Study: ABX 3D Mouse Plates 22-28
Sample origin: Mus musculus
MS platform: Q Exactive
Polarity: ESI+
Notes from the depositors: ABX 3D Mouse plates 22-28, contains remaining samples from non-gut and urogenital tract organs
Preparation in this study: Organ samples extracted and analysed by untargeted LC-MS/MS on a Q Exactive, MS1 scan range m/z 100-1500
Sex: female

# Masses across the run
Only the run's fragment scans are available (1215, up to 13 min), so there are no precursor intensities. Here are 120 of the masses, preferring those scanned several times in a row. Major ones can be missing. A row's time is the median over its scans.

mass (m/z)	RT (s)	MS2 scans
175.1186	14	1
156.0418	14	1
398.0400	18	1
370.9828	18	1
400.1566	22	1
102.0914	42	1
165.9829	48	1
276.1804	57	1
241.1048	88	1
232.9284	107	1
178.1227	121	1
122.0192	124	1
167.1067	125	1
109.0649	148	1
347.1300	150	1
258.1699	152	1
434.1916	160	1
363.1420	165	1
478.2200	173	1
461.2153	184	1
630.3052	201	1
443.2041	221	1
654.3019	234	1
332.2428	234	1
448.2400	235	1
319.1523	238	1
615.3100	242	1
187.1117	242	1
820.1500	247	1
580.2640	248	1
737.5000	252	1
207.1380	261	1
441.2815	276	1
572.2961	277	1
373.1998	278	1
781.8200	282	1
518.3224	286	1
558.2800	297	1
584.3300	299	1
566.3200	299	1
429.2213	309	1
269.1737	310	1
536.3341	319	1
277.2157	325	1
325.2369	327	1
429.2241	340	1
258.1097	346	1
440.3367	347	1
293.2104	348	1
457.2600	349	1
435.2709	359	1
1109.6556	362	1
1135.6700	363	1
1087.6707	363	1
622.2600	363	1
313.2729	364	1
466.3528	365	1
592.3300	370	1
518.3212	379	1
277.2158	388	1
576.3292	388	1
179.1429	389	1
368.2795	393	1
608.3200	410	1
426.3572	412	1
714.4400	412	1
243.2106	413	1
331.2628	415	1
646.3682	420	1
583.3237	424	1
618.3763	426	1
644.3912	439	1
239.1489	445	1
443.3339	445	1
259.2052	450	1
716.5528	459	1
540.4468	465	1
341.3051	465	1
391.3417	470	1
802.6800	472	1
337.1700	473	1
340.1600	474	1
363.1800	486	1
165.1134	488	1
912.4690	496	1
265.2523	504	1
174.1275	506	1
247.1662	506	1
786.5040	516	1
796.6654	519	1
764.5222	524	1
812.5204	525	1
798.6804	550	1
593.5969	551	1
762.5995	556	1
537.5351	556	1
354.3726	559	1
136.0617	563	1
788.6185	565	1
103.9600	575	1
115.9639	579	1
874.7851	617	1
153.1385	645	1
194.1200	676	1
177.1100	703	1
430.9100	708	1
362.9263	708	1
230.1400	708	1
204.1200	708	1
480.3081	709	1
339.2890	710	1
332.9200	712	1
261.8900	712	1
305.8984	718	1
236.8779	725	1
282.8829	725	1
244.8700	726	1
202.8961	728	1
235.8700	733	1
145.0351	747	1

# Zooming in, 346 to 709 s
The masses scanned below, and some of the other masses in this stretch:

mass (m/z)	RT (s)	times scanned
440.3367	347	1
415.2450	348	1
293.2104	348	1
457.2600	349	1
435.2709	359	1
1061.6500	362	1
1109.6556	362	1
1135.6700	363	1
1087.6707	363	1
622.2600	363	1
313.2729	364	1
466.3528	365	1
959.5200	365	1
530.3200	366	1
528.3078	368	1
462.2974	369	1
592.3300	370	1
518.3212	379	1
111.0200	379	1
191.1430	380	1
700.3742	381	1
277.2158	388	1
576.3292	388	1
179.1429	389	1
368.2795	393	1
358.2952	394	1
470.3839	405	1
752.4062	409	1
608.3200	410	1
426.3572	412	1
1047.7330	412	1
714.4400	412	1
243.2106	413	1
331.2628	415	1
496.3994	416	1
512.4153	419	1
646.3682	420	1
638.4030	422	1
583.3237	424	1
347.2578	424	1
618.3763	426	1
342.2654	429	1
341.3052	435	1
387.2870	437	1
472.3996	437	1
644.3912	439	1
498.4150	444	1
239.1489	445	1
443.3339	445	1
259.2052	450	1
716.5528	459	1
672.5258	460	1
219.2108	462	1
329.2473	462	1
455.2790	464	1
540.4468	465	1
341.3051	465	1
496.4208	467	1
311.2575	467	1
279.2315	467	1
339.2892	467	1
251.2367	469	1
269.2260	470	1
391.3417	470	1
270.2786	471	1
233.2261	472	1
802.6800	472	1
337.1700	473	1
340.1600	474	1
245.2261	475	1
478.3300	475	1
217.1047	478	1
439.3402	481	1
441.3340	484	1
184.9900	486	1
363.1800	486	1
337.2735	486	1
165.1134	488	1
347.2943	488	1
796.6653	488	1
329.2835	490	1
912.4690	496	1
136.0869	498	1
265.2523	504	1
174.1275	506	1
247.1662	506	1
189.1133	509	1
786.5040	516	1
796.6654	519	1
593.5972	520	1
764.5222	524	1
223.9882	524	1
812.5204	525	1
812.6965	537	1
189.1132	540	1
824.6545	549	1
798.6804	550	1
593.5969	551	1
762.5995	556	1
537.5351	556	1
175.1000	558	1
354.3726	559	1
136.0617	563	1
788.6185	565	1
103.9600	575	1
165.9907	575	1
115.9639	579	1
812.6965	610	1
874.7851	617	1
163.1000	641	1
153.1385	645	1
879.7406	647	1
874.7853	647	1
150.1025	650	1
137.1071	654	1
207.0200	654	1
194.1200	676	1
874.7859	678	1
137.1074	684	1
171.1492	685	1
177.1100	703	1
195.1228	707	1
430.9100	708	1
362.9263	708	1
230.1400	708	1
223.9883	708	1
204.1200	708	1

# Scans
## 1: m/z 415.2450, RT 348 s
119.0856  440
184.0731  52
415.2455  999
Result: Ion formula C23H36NaO5+; adduct and structure open. This ion alone may not settle the call. (p = 0.97).
Peaks: 415.2455 C23H36NaO5+ (precursor); 119.0856 C9H11+

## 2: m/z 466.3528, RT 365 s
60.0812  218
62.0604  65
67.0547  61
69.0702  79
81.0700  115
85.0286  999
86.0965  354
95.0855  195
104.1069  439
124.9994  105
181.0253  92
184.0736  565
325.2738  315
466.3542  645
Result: Fragments are those of a acylcarnitine. Mass fits CAR 20:3;O, C27H47NO5, as [M+H]+.
Peaks: 466.3542 C27H48NO5+ (precursor); 325.2738 C20H37O3+; 104.1069 C5H14NO+; 95.0855 C7H11+; 86.0965 C5H12N+; 85.0286 C4H5O2+; 81.0700 C6H9+; 69.0702 C5H9+; 67.0547 C5H7+; 62.0604 C2H8NO+; 60.0812 C3H10N+

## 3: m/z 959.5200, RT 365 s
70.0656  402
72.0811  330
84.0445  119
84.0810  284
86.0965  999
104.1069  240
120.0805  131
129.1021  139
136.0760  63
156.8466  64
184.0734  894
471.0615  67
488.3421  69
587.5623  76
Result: Fragments with one fitting formula: 136.0760 C8H10NO+, 129.1021 C6H13N2O+, 120.0805 C8H10N+, 104.1069 C5H14NO+, 86.0965 C5H12N+, 84.0810 C5H10N+, 84.0445 C4H6NO+, 72.0811 C4H10N+, 70.0656 C4H8N+. Possible markers: 104.1069 (choline), 84.0810 (lysine or pipecolate immonium), 70.0656 (proline immonium). No confident formula. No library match.

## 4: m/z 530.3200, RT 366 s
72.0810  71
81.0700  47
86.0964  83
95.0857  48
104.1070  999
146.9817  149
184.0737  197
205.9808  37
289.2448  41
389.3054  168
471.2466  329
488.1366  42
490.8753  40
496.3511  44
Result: Ion formula C25H50NNaO7P+; adduct and structure open. (p = 1.00). Likely class: Glycerophospholipids.
Peaks: 471.2466 C22H41NaO7P+ loss of C3H9N; 146.9817 C2H5NaO4P+; 104.1070 C5H14NO+; 95.0857 C7H11+; 86.0964 C5H12N+; 81.0700 C6H9+; 72.0810 C4H10N+

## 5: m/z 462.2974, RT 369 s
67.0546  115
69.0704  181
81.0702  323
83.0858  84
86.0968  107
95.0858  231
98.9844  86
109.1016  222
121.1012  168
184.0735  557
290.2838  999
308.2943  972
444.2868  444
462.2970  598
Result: Ion formula C23H45NO6P+; adduct and structure open. (p = 0.95).
Peaks: 462.2970 C23H45NO6P+ (precursor); 444.2868 C23H43NO5P+ loss of H2O; 308.2943 C20H38NO+; 290.2838 C20H36N+; 184.0735 C5H15NO4P+; 121.1012 C9H13+; 109.1016 C8H13+; 98.9844 H4O4P+; 95.0858 C7H11+; 86.0968 C5H12N+; 83.0858 C6H11+; 81.0702 C6H9+; 69.0704 C5H9+; 67.0546 C5H7+

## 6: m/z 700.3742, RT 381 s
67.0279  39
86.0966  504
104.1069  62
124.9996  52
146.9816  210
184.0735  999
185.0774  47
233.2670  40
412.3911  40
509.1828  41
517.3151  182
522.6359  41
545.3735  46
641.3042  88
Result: Fragments with one fitting formula: 104.1069 C5H14NO+, 86.0966 C5H12N+. No confident formula. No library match.

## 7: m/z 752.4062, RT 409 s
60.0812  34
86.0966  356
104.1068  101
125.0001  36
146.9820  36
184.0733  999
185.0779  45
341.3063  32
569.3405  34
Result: Fragments with one fitting formula: 104.1068 C5H14NO+, 86.0966 C5H12N+. No confident formula. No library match.

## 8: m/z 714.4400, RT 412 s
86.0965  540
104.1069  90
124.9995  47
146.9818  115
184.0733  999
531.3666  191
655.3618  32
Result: Fragments with one fitting formula: 104.1069 C5H14NO+, 86.0965 C5H12N+. No confident formula. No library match.

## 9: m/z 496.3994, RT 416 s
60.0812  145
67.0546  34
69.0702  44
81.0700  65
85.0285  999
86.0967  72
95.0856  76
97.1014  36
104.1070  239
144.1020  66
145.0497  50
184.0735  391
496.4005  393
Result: [M+H]+ of CAR 22:2;O, C29H53NO5 (rule-based lipid annotation). The places of the oxygens and of any double bond are not determined.
Peaks: 496.4005 C29H54NO5+ (precursor); 145.0497 C6H9O4+; 144.1020 C7H14NO2+; 104.1070 C5H14NO+; 95.0856 C7H11+; 86.0967 C5H12N+; 85.0285 C4H5O2+; 81.0700 C6H9+; 69.0702 C5H9+; 60.0812 C3H10N+

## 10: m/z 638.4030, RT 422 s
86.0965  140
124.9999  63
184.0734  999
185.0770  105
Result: A weak lead: PC 23:1;O2, C31H60NO10P, [M+H]+. (p = 0.63).
Peaks: 184.0734 C5H15NO4P+; 124.9999 C2H6O4P+; 86.0965 C5H12N+

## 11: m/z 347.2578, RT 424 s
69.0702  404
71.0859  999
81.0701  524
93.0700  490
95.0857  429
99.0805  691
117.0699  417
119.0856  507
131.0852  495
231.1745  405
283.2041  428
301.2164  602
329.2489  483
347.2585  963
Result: Ion formula C22H35O3+; adduct and structure open. (p = 0.99).
Peaks: 347.2585 C22H35O3+ (precursor); 329.2489 C22H33O2+ loss of H2O; 301.2164 C20H29O2+ loss of C2H6O; 231.1745 C16H23O+; 131.0852 C10H11+; 119.0856 C9H11+; 117.0699 C9H9+; 99.0805 C6H11O+; 95.0857 C7H11+; 93.0700 C7H9+; 81.0701 C6H9+; 71.0859 C5H11+; 69.0702 C5H9+

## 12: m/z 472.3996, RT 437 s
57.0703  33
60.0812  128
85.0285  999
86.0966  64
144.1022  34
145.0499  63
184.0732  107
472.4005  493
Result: Fragments are those of a acylcarnitine. Mass fits CAR 20:0;O, C27H53NO5, as [M+H]+. The places of the oxygens and of any double bond are not determined.
Peaks: 472.4005 C27H54NO5+ (precursor); 145.0499 C6H9O4+; 86.0966 C5H12N+; 85.0285 C4H5O2+; 60.0812 C3H10N+

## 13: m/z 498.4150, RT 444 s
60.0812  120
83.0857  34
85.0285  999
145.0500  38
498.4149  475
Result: Fragments are those of a acylcarnitine. Mass fits CAR 22:1;O, C29H55NO5, as [M+H]+.
Peaks: 498.4149 C29H56NO5+ (precursor); 85.0285 C4H5O2+; 60.0812 C3H10N+

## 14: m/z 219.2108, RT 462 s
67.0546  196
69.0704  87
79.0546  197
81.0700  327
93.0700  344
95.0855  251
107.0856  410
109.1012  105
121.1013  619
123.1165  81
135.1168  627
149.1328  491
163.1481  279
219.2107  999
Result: Ion formula C16H27+; adduct and structure open. (p = 1.00).
Peaks: 219.2107 C16H27+ (precursor); 163.1481 C12H19+ loss of C4H8; 149.1328 C11H17+ loss of C5H10; 135.1168 C10H15+ loss of C6H12; 123.1165 C9H15+ loss of C7H12; 121.1013 C9H13+ loss of C7H14; 109.1012 C8H13+; 107.0856 C8H11+; 95.0855 C7H11+; 93.0700 C7H9+; 81.0700 C6H9+; 79.0546 C6H7+; 69.0704 C5H9+; 67.0546 C5H7+

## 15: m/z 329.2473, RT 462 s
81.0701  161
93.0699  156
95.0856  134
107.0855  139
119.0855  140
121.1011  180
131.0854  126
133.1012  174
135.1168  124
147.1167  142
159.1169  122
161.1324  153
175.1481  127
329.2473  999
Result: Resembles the [M+H-H2O]+ spectrum of FA 20:4;O (m/z 303.2319); the precursor differs by +C2H2. 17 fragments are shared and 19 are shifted. Ion formula C22H33O2+. Reads as C2H2 more (two carbons and a double bond). The link is tentative.
Peaks: 329.2473 C22H33O2+ (precursor); 175.1481 C13H19+; 161.1324 C12H17+; 159.1169 C12H15+; 147.1167 C11H15+; 135.1168 C10H15+; 133.1012 C10H13+; 131.0854 C10H11+; 121.1011 C9H13+; 119.0855 C9H11+; 107.0855 C8H11+; 95.0856 C7H11+; 93.0699 C7H9+; 81.0701 C6H9+

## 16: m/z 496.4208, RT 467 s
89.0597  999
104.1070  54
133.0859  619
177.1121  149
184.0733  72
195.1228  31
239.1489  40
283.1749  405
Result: C26H58NO7+; most likely C26H54O7 as [M+NH4]+. No structure assigned. (p = 0.91). Likely class: Organooxygen compounds.
Peaks: 283.1749 C12H27O7+

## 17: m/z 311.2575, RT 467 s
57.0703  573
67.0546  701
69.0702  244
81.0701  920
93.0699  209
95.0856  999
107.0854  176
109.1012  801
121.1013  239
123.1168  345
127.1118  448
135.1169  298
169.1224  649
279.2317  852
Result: Ion formula C19H35O3+; adduct and structure open. (p = 1.00). Likely class: Fatty Acyls.
Peaks: 279.2317 C18H31O2+ loss of CH4O; 169.1224 C10H17O2+; 135.1169 C10H15+; 127.1118 C8H15O+; 123.1168 C9H15+; 121.1013 C9H13+; 109.1012 C8H13+; 107.0854 C8H11+; 95.0856 C7H11+; 93.0699 C7H9+; 81.0701 C6H9+; 69.0702 C5H9+; 67.0546 C5H7+; 57.0703 C4H9+

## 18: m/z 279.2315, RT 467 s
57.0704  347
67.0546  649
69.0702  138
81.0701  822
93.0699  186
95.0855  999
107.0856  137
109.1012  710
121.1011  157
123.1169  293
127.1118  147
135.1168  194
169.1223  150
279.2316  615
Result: Ion formula C18H31O2+; adduct and structure open. (p = 1.00). Likely class: Fatty Acyls.
Peaks: 279.2316 C18H31O2+ (precursor); 169.1223 C10H17O2+; 135.1168 C10H15+; 127.1118 C8H15O+; 123.1169 C9H15+; 121.1011 C9H13+; 109.1012 C8H13+; 107.0856 C8H11+; 95.0855 C7H11+; 93.0699 C7H9+; 81.0701 C6H9+; 69.0702 C5H9+; 67.0546 C5H7+; 57.0704 C4H9+

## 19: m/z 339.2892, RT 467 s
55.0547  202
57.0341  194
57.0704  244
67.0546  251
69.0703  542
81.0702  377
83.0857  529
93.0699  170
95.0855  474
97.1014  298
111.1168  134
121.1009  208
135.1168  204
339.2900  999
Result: C21H39O3+; most likely C21H40O4 as [M+H-H2O]+. No structure assigned. (p = 0.98). Likely class: Glycerolipids.
Peaks: 339.2900 C21H39O3+ (precursor); 135.1168 C10H15+; 121.1009 C9H13+; 111.1168 C8H15+; 97.1014 C7H13+; 95.0855 C7H11+; 93.0699 C7H9+; 83.0857 C6H11+; 81.0702 C6H9+; 69.0703 C5H9+; 67.0546 C5H7+; 57.0704 C4H9+; 57.0341 C3H5O+; 55.0547 C4H7+

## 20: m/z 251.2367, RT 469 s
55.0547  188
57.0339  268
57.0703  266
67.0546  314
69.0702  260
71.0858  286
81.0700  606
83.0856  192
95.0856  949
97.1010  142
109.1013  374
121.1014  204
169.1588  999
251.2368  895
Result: Ion formula C17H31O+; adduct and structure open. (p = 1.00).
Peaks: 251.2368 C17H31O+ (precursor); 169.1588 C11H21O+ loss of C6H10; 121.1014 C9H13+; 109.1013 C8H13+; 97.1010 C7H13+; 95.0856 C7H11+; 83.0856 C6H11+; 81.0700 C6H9+; 71.0858 C5H11+; 69.0702 C5H9+; 67.0546 C5H7+; 57.0703 C4H9+; 57.0339 C3H5O+; 55.0547 C4H7+

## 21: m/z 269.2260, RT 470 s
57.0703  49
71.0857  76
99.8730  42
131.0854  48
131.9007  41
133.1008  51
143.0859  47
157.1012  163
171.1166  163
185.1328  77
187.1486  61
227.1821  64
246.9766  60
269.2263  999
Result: Ion formula C20H29+; adduct and structure open. (p = 0.94).
Peaks: 269.2263 C20H29+ (precursor); 187.1486 C14H19+ loss of C6H10; 185.1328 C14H17+ loss of C6H12; 171.1166 C13H15+ loss of C7H14; 157.1012 C12H13+; 143.0859 C11H11+; 133.1008 C10H13+; 131.0854 C10H11+; 71.0857 C5H11+; 57.0703 C4H9+

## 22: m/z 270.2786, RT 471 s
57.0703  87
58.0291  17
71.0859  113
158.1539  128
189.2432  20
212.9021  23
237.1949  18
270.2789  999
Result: C17H36NO+; most likely C17H35NO as [M+H]+. No structure assigned. (p = 0.96).
Possible structures for C17H35NO [M+H]+ (probability): N,N-bis(2-ethylhexyl)formamide, CCCCC(CC)CN(C=O)CC(CC)CCCC 28%; N,N-dioctylformamide, CCCCCCCCN(C=O)CCCCCCCC 6%; N-octylnonanamide, CCCCCCCCNC(=O)CCCCCCCC 4%; not listed 62%
Peaks: 270.2789 C17H36NO+ (precursor); 158.1539 C9H20NO+; 71.0859 C5H11+; 58.0291 C2H4NO+; 57.0703 C4H9+

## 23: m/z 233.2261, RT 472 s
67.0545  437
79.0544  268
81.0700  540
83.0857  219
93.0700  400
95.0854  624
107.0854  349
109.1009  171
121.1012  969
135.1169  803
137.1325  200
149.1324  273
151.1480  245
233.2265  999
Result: Ion formula C17H29+; adduct and structure open. (p = 1.00).
Peaks: 233.2265 C17H29+ (precursor); 151.1480 C11H19+ loss of C6H10; 149.1324 C11H17+ loss of C6H12; 137.1325 C10H17+ loss of C7H12; 135.1169 C10H15+ loss of C7H14; 121.1012 C9H13+; 109.1009 C8H13+; 107.0854 C8H11+; 95.0854 C7H11+; 93.0700 C7H9+; 83.0857 C6H11+; 81.0700 C6H9+; 79.0544 C6H7+; 67.0545 C5H7+

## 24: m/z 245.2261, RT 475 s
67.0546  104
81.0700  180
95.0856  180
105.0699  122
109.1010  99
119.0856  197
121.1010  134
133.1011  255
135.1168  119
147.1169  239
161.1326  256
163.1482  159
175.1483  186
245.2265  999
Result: Ion formula C18H29+; adduct and structure open. (p = 1.00).
Peaks: 245.2265 C18H29+ (precursor); 175.1483 C13H19+ loss of C5H10; 163.1482 C12H19+ loss of C6H10; 161.1326 C12H17+ loss of C6H12; 147.1169 C11H15+ loss of C7H14; 135.1168 C10H15+; 133.1011 C10H13+; 121.1010 C9H13+; 119.0856 C9H11+; 109.1010 C8H13+; 105.0699 C8H9+; 95.0856 C7H11+; 81.0700 C6H9+; 67.0546 C5H7+

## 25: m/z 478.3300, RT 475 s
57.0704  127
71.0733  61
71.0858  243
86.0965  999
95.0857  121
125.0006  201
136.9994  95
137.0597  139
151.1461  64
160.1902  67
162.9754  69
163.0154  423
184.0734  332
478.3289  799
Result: Ion formula C24H49NO6P+; adduct and structure open. (p = 1.00). Likely class: Glycerophospholipids.
Peaks: 478.3289 C24H49NO6P+ (precursor); 184.0734 C5H15NO4P+; 163.0154 C5H8O4P+; 137.0597 C8H9O2+; 136.9994 C3H6O4P+; 125.0006 C2H6O4P+; 95.0857 C7H11+; 86.0965 C5H12N+; 71.0858 C5H11+; 57.0704 C4H9+

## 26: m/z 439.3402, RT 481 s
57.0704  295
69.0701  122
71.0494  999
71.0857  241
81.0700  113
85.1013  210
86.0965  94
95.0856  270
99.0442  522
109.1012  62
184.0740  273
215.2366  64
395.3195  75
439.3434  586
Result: Ion formula C26H47O5+; adduct and structure open. (p = 0.97).
Peaks: 439.3434 C26H47O5+ (precursor); 215.2366 C14H31O+; 109.1012 C8H13+; 99.0442 C5H7O2+; 95.0856 C7H11+; 85.1013 C6H13+; 81.0700 C6H9+; 71.0857 C5H11+; 71.0494 C4H7O+; 69.0701 C5H9+; 57.0704 C4H9+

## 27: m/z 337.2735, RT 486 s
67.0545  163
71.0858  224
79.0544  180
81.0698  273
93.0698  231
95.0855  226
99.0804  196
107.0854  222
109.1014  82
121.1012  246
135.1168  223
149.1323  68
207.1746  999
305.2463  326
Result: Ion formula C21H37O3+; adduct and structure open. (p = 0.99).
Peaks: 305.2463 C20H33O2+ loss of CH4O; 207.1746 C14H23O+; 149.1323 C11H17+; 135.1168 C10H15+; 121.1012 C9H13+; 109.1014 C8H13+; 107.0854 C8H11+; 99.0804 C6H11O+; 95.0855 C7H11+; 93.0698 C7H9+; 81.0698 C6H9+; 79.0544 C6H7+; 71.0858 C5H11+; 67.0545 C5H7+

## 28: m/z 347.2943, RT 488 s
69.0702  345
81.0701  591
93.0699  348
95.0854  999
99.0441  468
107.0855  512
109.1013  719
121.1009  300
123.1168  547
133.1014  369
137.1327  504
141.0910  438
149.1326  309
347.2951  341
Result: Ion formula C23H39O2+; adduct and structure open. (p = 0.98).
Peaks: 347.2951 C23H39O2+ (precursor); 149.1326 C11H17+; 141.0910 C8H13O2+; 137.1327 C10H17+; 133.1014 C10H13+; 123.1168 C9H15+; 121.1009 C9H13+; 109.1013 C8H13+; 107.0855 C8H11+; 99.0441 C5H7O2+; 95.0854 C7H11+; 93.0699 C7H9+; 81.0701 C6H9+; 69.0702 C5H9+

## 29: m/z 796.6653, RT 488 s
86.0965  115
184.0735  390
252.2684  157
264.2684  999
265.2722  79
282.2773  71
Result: The fragments point to hexosylceramide: HexCer 18:1;O2/23:1, C47H89NO8, [M+H]+. Double-bond positions are not determined.
Peaks: 264.2684 C18H34N+; 252.2684 C17H34N+

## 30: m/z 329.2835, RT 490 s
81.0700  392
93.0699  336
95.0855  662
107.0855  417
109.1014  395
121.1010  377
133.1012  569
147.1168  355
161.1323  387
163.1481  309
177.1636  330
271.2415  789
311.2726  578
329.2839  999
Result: Ion formula C23H37O+; adduct and structure open. (p = 0.99).
Peaks: 329.2839 C23H37O+ (precursor); 311.2726 C23H35+ loss of H2O; 271.2415 C20H31+ loss of C3H6O; 177.1636 C13H21+; 163.1481 C12H19+; 161.1323 C12H17+; 147.1168 C11H15+; 133.1012 C10H13+; 121.1010 C9H13+; 109.1014 C8H13+; 107.0855 C8H11+; 95.0855 C7H11+; 93.0699 C7H9+; 81.0700 C6H9+

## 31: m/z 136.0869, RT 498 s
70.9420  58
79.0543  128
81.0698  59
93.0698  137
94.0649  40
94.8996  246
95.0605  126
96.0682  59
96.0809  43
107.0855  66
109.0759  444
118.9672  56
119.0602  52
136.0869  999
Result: Ion formula C7H10N3+; adduct and structure open. (p = 1.00).
Peaks: 136.0869 C7H10N3+ (precursor); 119.0602 C7H7N2+ loss of NH3; 109.0759 C6H9N2+ loss of HCN; 96.0809 C6H10N+ loss of CN2; 95.0605 C5H7N2+ loss of C2H3N; 94.0649 C6H8N+ loss of CH2N2; 81.0698 C6H9+ loss of CHN3; 79.0543 C6H7+ loss of CH3N3

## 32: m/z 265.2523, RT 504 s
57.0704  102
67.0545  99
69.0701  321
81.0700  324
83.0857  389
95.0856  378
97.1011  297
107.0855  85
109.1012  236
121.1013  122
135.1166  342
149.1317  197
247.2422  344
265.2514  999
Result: FA 18:1, C18H34O2, [M+H-H2O]+ (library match). The chain is known only by its carbons and double bonds.
Peaks: 265.2514 C18H33O+ (precursor); 247.2422 C18H31+ loss of H2O; 149.1317 C11H17+; 135.1166 C10H15+; 121.1013 C9H13+; 109.1012 C8H13+; 107.0855 C8H11+; 97.1011 C7H13+; 95.0856 C7H11+; 83.0857 C6H11+; 81.0700 C6H9+; 69.0701 C5H9+; 67.0545 C5H7+; 57.0704 C4H9+

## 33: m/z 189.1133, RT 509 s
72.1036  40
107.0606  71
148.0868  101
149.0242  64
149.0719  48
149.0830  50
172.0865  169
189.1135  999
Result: Ion formula C10H13N4+; adduct and structure open. (p = 1.00).
Peaks: 189.1135 C10H13N4+ (precursor); 172.0865 C10H10N3+ loss of NH3; 149.0830 C7H9N4+ loss of C3H4; 148.0868 C8H10N3+ loss of C2H3N; 107.0606 C6H7N2+ loss of C4H6N2

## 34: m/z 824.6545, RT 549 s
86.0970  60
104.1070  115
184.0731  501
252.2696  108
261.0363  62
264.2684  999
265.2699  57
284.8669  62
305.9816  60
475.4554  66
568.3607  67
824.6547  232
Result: ether phosphatidylcholine; PC O-40:4; C48H90NO7P; [M+H]+. Sum composition; the individual chains are not resolved.
Peaks: 824.6547 C48H91NO7P+ (precursor); 264.2684 C18H34N+; 252.2696 C17H34N+; 184.0731 C5H15NO4P+; 104.1070 C5H14NO+; 86.0970 C5H12N+

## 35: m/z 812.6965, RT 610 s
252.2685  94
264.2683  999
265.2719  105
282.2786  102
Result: Fragments are those of a hexosylceramide. Mass fits HexCer 18:1;O2/24:0, C48H93NO8, as [M+H]+. Double-bond positions are not determined.
Peaks: 282.2786 C18H36NO+; 264.2683 C18H34N+; 252.2685 C17H34N+

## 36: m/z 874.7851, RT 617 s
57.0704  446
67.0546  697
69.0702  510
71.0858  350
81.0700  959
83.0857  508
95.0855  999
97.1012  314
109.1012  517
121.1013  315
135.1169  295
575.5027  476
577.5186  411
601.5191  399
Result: Lipid: TG 52:3 (C55H100O6, [M+NH4]+).
Peaks: 601.5191 C39H69O4+; 577.5186 C37H69O4+; 575.5027 C37H67O4+; 135.1169 C10H15+; 121.1013 C9H13+; 109.1012 C8H13+; 97.1012 C7H13+; 95.0855 C7H11+; 83.0857 C6H11+; 81.0700 C6H9+; 71.0858 C5H11+; 69.0702 C5H9+; 67.0546 C5H7+; 57.0704 C4H9+

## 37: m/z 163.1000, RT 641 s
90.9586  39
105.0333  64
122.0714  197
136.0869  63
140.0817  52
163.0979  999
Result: Ion formula C8H11N4+; adduct and structure open. (p = 0.92).
Peaks: 163.0979 C8H11N4+ (precursor); 136.0869 C7H10N3+ loss of HCN; 122.0714 C6H8N3+ loss of C2H3N

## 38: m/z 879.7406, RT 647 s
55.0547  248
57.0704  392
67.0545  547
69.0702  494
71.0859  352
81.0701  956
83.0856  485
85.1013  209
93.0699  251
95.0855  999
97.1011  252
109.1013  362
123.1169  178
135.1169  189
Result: C55H100NaO6+; most likely C55H100O6 as [M+Na]+. No structure assigned. (p = 0.90). Likely class: Glycerolipids.
Peaks: 135.1169 C10H15+; 123.1169 C9H15+; 109.1013 C8H13+; 97.1011 C7H13+; 95.0855 C7H11+; 93.0699 C7H9+; 85.1013 C6H13+; 83.0856 C6H11+; 81.0701 C6H9+; 71.0859 C5H11+; 69.0702 C5H9+; 67.0545 C5H7+; 57.0704 C4H9+; 55.0547 C4H7+

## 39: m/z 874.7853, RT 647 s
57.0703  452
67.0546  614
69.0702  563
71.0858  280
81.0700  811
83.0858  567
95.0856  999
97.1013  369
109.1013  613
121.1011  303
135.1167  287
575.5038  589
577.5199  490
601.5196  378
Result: Appears at about the same time as scan 38, and the two masses fit one molecule, C55H100O6, as [M+Na]+ there and [M+NH4]+ here. triacylglycerol; TG 52:3; C55H100O6; [M+NH4]+. Only the total of carbons and double bonds is known.
Peaks: 601.5196 C39H69O4+; 577.5199 C37H69O4+; 575.5038 C37H67O4+; 135.1167 C10H15+; 121.1011 C9H13+; 109.1013 C8H13+; 97.1013 C7H13+; 95.0856 C7H11+; 83.0858 C6H11+; 81.0700 C6H9+; 71.0858 C5H11+; 69.0702 C5H9+; 67.0546 C5H7+; 57.0703 C4H9+

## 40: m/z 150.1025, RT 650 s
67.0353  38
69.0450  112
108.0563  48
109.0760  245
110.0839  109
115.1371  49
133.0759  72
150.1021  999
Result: Ion formula C8H12N3+; adduct and structure open. (p = 1.00).
Peaks: 150.1021 C8H12N3+ (precursor); 133.0759 C8H9N2+ loss of NH3; 109.0760 C6H9N2+ loss of C2H3N; 108.0563 C5H6N3+ loss of C3H6; 69.0450 C3H5N2+ loss of C5H7N

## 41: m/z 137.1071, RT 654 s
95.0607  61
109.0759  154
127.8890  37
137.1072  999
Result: C8H13N2+; most likely C8H12N2 as [M+H]+. No structure assigned. (p = 0.93).
Possible structures for C8H12N2 [M+H]+ (probability): 2-cyclobutyl-1-methylimidazole, Cn1ccnc1C1CCC1 18%; 2-Methyl-5-propylpyrazine, CCCc1cnc(C)cn1 9%; 5-cyclobutyl-1-methylpyrazole, Cn1nccc1C1CCC1 4%; not listed 69%
Peaks: 137.1072 C8H13N2+ (precursor); 109.0759 C6H9N2+ loss of C2H4; 95.0607 C5H7N2+ loss of C3H6

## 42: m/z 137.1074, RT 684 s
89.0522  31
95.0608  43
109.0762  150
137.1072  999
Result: C8H13N2+; most likely C8H12N2 as [M+H]+. No structure assigned. (p = 0.92).
Possible structures for C8H12N2 [M+H]+ (probability): 2-Methyl-5-propylpyrazine, CCCc1cnc(C)cn1 20%; 2-cyclobutyl-1-methylimidazole, Cn1ccnc1C1CCC1 12%; 2-ethyl-5,6-dihydro-4H-cyclopenta[c]pyrazole, CCn1cc2c(n1)CCC2 4%; not listed 64%
Peaks: 137.1072 C8H13N2+ (precursor); 109.0762 C6H9N2+ loss of C2H4; 95.0608 C5H7N2+ loss of C3H6

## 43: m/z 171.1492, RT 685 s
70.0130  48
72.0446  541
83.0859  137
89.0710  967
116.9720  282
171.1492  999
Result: C9H19N2O+; most likely C9H18N2O as [M+H]+. No structure assigned. (p = 0.95).
Possible structures for C9H18N2O [M+H]+ (probability): 3-Cyclohexyl-1,1-dimethylurea, CN(C)C(=O)NC1CCCCC1 24%; 3-(cyclohexylamino)propanamide, NC(=O)CCNC1CCCCC1 3%; not listed 73%
Peaks: 171.1492 C9H19N2O+ (precursor); 89.0710 C3H9N2O+ loss of C6H10; 83.0859 C6H11+ loss of C3H8N2O; 72.0446 C3H6NO+ loss of C6H13N

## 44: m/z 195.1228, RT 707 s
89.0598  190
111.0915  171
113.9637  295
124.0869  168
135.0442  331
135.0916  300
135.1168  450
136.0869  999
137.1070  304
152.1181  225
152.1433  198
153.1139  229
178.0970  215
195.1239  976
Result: C9H15N4O+; most likely C9H14N4O as [M+H]+. No structure assigned. (p = 0.70).
Peaks: 195.1239 C9H15N4O+ (precursor); 178.0970 C9H12N3O+ loss of NH3; 153.1139 C7H13N4+ loss of C2H2O; 152.1181 C8H14N3+ loss of HNCO; 137.1070 C8H13N2+ loss of CH2N2O; 136.0869 C7H10N3+ loss of C2H5NO; 135.0916 C8H11N2+ loss of CH4N2O; 124.0869 C6H10N3+ loss of C3H5NO; 111.0915 C6H11N2+ loss of C3H4N2O

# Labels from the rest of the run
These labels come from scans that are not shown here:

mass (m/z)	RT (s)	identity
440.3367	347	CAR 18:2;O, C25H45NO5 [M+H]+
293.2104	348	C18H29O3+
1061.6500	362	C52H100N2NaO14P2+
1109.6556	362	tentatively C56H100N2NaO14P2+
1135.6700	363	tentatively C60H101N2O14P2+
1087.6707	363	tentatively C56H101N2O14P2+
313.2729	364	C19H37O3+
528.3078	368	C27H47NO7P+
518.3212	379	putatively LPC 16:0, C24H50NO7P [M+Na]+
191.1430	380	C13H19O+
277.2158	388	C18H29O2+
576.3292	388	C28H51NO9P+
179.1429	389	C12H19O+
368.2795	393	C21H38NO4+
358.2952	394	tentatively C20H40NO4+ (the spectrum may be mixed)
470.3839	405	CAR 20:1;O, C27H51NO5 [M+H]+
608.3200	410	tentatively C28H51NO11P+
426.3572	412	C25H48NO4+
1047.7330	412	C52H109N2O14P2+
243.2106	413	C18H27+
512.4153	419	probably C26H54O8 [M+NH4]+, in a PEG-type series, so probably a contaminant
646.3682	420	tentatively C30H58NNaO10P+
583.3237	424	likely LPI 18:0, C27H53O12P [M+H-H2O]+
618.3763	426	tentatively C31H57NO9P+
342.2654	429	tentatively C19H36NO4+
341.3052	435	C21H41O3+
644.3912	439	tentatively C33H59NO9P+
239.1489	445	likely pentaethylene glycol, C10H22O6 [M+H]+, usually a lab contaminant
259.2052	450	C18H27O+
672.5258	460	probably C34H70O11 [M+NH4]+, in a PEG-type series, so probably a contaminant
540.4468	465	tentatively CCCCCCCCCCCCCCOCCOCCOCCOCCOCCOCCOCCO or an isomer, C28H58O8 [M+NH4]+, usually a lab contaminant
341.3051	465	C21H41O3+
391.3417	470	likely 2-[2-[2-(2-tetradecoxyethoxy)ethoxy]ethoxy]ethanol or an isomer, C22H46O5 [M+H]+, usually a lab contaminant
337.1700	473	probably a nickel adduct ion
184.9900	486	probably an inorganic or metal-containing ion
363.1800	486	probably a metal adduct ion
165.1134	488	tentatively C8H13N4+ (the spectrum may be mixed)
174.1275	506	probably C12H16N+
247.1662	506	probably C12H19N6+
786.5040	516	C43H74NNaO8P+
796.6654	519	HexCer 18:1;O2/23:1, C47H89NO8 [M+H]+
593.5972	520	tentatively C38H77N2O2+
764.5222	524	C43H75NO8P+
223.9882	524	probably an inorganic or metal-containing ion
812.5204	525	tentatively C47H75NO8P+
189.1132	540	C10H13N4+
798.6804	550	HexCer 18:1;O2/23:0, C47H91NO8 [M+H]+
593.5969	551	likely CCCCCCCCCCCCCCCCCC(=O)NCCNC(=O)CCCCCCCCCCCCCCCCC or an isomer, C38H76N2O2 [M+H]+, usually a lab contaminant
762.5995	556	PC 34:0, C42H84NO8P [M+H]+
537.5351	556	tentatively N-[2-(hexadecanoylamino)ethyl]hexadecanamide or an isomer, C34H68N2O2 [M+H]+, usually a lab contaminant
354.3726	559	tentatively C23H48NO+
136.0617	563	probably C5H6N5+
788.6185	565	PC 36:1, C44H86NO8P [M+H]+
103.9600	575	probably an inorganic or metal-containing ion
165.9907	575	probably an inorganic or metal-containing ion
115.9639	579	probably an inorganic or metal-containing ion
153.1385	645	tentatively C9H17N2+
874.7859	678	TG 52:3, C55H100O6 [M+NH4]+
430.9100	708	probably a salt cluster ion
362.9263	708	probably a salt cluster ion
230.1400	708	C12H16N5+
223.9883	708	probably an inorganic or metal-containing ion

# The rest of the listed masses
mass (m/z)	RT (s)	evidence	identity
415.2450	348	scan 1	probably C23H36NaO5+
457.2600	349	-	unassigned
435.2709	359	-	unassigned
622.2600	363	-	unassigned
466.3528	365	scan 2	CAR 20:3;O, C27H47NO5 [M+H]+
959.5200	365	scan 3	unassigned
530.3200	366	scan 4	C25H50NNaO7P+
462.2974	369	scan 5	C23H45NO6P+
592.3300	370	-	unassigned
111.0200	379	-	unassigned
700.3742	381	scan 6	unassigned
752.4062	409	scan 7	unassigned
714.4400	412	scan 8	unassigned
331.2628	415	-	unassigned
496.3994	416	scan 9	CAR 22:2;O, C29H53NO5 [M+H]+
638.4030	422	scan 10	tentatively PC 23:1;O2, C31H60NO10P [M+H]+
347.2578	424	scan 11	C22H35O3+
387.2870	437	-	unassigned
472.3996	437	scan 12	CAR 20:0;O, C27H53NO5 [M+H]+
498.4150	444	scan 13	CAR 22:1;O, C29H55NO5 [M+H]+
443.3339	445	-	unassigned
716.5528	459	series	probably a PEG-type polymer or detergent, in a series with steps of C2H4O
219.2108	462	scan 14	C16H27+
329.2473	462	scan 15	C22H33O2+
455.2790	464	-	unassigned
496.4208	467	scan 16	probably C26H54O7 [M+NH4]+, in a PEG-type series, so probably a contaminant
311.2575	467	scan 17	C19H35O3+
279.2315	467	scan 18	C18H31O2+
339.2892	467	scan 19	probably C21H40O4 [M+H-H2O]+
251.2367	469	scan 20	C17H31O+
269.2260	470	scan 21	C20H29+
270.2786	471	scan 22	probably C17H35NO [M+H]+
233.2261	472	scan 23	C17H29+
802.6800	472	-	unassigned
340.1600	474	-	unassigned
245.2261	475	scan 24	C18H29+
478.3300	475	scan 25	C24H49NO6P+
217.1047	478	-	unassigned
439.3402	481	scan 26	C26H47O5+
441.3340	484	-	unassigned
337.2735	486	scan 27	C21H37O3+
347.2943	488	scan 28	C23H39O2+
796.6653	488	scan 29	HexCer 18:1;O2/23:1, C47H89NO8 [M+H]+
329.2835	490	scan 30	C23H37O+
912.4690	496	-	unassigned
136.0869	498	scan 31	C7H10N3+
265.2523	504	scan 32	putatively FA 18:1, C18H34O2 [M+H-H2O]+
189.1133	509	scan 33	C10H13N4+
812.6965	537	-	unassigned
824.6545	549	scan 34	PC O-40:4, C48H90NO7P [M+H]+
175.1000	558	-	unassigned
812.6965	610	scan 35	HexCer 18:1;O2/24:0, C48H93NO8 [M+H]+
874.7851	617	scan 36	TG 52:3, C55H100O6 [M+NH4]+
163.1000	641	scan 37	C8H11N4+
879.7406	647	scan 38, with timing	probably [M+Na]+ of the molecule that gives 874.7853 (TG 52:3)
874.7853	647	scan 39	TG 52:3, C55H100O6 [M+NH4]+
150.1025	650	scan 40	C8H12N3+
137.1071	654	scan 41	probably C8H12N2 [M+H]+
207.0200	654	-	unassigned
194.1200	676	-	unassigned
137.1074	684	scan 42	probably C8H12N2 [M+H]+
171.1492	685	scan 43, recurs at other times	probably C9H18N2O [M+H]+ (perhaps background, or a peak's tail)
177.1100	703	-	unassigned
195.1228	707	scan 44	probably C9H14N4O [M+H]+
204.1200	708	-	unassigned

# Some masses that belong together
- At 647 s, 2 masses probably come from one molecule, TG 52:3 (C55H100O6): 874.7853 [M+NH4]+ and 879.7406 [M+Na]+.